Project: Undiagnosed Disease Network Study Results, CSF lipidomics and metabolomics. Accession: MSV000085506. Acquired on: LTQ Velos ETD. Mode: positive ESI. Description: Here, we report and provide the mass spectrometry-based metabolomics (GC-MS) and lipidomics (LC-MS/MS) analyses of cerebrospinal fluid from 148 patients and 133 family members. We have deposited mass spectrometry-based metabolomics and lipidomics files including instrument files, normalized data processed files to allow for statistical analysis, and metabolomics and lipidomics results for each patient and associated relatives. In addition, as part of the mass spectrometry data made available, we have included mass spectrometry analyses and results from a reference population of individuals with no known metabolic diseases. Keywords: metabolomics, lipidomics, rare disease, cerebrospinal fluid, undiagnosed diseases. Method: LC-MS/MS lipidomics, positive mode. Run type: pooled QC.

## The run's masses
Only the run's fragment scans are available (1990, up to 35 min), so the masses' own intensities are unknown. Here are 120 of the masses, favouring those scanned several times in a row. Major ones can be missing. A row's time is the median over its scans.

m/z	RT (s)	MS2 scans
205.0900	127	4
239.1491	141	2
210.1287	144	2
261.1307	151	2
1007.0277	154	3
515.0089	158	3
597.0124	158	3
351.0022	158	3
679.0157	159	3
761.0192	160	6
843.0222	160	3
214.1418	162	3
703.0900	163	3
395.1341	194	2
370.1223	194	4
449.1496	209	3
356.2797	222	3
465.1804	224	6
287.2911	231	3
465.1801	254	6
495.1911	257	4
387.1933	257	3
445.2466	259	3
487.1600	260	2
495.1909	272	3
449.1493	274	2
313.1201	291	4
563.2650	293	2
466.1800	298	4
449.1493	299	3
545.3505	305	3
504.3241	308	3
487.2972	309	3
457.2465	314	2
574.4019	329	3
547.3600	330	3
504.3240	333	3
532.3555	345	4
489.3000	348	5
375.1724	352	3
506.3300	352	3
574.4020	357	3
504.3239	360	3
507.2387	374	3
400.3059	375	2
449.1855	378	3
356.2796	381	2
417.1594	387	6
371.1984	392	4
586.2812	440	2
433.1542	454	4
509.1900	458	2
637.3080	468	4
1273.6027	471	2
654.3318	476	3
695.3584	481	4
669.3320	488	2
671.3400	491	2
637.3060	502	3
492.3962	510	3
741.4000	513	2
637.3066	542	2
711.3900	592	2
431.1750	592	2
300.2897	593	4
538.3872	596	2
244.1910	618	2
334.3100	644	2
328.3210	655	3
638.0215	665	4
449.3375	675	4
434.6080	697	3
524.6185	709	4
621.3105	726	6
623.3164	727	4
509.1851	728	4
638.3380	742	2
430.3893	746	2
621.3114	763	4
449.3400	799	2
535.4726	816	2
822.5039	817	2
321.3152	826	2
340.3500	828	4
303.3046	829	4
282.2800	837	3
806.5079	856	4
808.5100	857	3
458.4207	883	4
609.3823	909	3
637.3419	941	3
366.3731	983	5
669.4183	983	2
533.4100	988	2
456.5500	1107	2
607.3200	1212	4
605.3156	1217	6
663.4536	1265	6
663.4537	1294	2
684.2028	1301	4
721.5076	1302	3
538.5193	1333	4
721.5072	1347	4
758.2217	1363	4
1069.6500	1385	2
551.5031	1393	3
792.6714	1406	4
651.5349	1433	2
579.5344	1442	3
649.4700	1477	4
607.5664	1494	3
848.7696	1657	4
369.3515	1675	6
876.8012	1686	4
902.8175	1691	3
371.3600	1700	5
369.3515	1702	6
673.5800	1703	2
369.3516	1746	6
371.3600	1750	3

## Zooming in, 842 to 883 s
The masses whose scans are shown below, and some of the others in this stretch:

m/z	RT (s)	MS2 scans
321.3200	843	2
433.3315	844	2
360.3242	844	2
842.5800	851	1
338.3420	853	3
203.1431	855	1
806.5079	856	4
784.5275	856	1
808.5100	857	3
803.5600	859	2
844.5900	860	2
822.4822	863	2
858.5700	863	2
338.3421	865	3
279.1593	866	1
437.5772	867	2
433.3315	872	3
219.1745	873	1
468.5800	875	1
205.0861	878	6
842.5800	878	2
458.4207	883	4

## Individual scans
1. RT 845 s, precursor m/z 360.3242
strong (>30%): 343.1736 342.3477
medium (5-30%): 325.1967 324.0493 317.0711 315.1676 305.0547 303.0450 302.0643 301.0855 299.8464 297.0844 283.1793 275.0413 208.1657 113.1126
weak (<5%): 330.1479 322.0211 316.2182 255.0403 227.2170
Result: Composition C22H43NNaO+; not identified further. Another ion of the same compound would help confirm this.

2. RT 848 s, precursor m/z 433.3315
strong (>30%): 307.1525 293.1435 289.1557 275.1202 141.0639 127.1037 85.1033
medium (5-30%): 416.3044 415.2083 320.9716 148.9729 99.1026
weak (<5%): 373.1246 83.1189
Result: Best ion formula, uncertain: C27H45O4+. This scan alone may not settle the call. Some main peaks are unassigned, so the spectrum may be mixed.

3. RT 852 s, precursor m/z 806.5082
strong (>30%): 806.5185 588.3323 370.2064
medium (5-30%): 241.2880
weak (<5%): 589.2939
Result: [M+Na]+ of C48H69N3O6, probably Irganox 3114, CC(C)(C)c1cc(Cn2c(=O)n(Cc3cc(C(C)(C)C)c(O)c(C(C)(C)C)c3)c(=O)n(Cc3cc(C(C)(C)C)c(O)c(C(C)(C)C)c3)c2=O)cc(C(C)(C)C)c1O. (p = 0.80).
Structure candidates for C48H69N3O6 [M+Na]+, most likely first:
Irganox 3114, CC(C)(C)c1cc(Cn2c(=O)n(Cc3cc(C(C)(C)C)c(O)c(C(C)(C)C)c3)c(=O)n(Cc3cc(C(C)(C)C)c(O)c(C(C)(C)C)c3)c2=O)cc(C(C)(C)C)c1O: 0.80
other: 0.20

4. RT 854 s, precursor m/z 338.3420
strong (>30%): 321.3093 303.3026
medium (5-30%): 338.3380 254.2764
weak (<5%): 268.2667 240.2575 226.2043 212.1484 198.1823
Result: Best ion formula, uncertain: C22H44NO+. Some main peaks are unassigned, so the spectrum may be mixed.

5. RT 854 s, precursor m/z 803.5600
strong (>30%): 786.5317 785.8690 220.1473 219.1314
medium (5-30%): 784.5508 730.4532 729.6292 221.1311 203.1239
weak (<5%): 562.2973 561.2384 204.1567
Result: Best ion formula, uncertain: C48H73N4O6+. The selected precursor is its M+2 isotope peak.

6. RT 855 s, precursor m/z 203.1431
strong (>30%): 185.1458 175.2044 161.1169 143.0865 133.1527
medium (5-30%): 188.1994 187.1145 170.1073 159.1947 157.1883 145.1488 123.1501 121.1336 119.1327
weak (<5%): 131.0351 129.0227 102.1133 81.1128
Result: Best ion formula, uncertain: C14H19O+. This scan alone may not settle the call. Some main peaks are unassigned, so the spectrum may be mixed.

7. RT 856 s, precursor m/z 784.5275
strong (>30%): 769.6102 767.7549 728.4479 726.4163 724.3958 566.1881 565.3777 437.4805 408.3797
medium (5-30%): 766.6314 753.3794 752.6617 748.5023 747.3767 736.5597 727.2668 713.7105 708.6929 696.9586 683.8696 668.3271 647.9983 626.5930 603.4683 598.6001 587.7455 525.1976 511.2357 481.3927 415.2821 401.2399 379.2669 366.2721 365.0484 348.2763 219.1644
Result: Elutes with scan 3, and the two masses fit one molecule, C48H69N3O6, as [M+Na]+ there and [M+H]+ here. So this ion is probably C48H70N3O6+.

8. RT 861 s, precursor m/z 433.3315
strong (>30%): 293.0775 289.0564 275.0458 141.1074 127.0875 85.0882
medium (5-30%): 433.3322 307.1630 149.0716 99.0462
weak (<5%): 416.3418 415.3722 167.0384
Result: Best ion formula, uncertain: C27H45O4+. This scan alone may not settle the call. Some main peaks are unassigned, so the spectrum may be mixed.

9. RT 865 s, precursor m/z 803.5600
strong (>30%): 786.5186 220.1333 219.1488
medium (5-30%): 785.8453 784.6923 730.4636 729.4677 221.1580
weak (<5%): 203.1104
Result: [M+NH4]+ of C48H69N3O6; a weak lead is Irganox 3114, CC(C)(C)c1cc(Cn2c(=O)n(Cc3cc(C(C)(C)C)c(O)c(C(C)(C)C)c3)c(=O)n(Cc3cc(C(C)(C)C)c(O)c(C(C)(C)C)c3)c2=O)cc(C(C)(C)C)c1O or something close to it. The selected precursor is its M+2 isotope peak. (p = 0.52)

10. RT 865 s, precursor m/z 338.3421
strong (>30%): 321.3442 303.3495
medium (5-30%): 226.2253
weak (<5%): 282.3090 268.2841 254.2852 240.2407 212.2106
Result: Composition C22H44NO+; not identified further. This scan alone may not settle the call. Some main peaks are unassigned, so the spectrum may be mixed.

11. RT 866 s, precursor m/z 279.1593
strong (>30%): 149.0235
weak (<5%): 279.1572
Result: Ion C16H23O4+, likely [M+H]+ of C16H22O4; structure open. (p = 0.87). Class: Benzene and substituted derivatives.
Peak formulas, by exact mass:
149.0235 C8H5O3+
279.1572 precursor
Structure candidates for C16H22O4 [M+H]+, most likely first:
Dibutyl phthalate, CCCCOC(=O)c1ccccc1C(=O)OCCCC: 0.35
Diisobutyl phthalate, CC(C)COC(=O)c1ccccc1C(=O)OCC(C)C: 0.06
Octyl hydrogen phthalate, CCCCCCCCOC(=O)c1ccccc1C(=O)O: 0.05
other: 0.54

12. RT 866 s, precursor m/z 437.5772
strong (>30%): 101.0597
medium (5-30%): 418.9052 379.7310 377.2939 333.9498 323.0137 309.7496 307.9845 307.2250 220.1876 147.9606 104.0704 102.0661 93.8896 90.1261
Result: By mass alone: 104.0704 C4H10NO2+, 102.0661 C3H8N3O+, 101.0597 C5H9O2+.

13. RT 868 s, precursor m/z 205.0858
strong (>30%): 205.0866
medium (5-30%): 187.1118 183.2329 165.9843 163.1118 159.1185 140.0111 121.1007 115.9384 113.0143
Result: Best ion formula, uncertain: C12H13O3+. This scan alone may not settle the call.

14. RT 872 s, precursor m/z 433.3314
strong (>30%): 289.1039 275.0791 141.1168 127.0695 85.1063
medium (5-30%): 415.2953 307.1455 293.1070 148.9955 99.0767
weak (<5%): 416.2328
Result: Best ion formula, uncertain: C27H45O4+. This scan alone may not settle the call. Some main peaks are unassigned, so the spectrum may be mixed.

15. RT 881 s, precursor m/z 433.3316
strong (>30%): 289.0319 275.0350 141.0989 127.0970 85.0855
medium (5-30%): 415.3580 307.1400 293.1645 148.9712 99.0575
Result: Composition C27H45O4+; not identified further. This scan alone may not settle the call. Some main peaks are unassigned, so the spectrum may be mixed.

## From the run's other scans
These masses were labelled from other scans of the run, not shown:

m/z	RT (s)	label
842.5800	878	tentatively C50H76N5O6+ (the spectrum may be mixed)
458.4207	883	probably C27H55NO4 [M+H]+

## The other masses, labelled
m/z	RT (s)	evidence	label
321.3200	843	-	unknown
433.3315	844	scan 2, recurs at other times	tentatively C27H45O4+ (the spectrum may be mixed) (perhaps background, or a peak's tail)
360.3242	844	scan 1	probably C22H43NNaO+
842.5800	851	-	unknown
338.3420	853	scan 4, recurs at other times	tentatively C22H44NO+ (the spectrum may be mixed) (perhaps background, or a peak's tail)
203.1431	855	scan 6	tentatively C14H19O+ (the spectrum may be mixed)
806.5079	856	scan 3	likely Irganox 3114, C48H69N3O6 [M+Na]+, usually a lab contaminant
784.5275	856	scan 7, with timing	probably [M+H]+ of the molecule that gives 806.5079 (likely Irganox 3114), usually a lab contaminant
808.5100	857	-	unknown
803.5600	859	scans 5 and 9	perhaps an isotope peak of C48H73N4O6+
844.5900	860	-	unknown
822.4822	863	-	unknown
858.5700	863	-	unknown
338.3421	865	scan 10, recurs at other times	probably C22H44NO+ (the spectrum may be mixed) (perhaps background, or a peak's tail)
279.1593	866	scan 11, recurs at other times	probably C16H22O4 [M+H]+ (perhaps background, or a peak's tail)
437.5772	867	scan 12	unknown
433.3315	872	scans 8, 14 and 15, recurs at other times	tentatively C27H45O4+ (the spectrum may be mixed) (perhaps background, or a peak's tail)
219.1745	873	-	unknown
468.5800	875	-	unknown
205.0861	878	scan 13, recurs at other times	tentatively C12H13O3+ (perhaps background, or a peak's tail)

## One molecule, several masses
- At 856 s, 2 masses probably come from one molecule, likely Irganox 3114 (C48H69N3O6), usually a lab contaminant: 806.5079 [M+Na]+ and 784.5275 [M+H]+.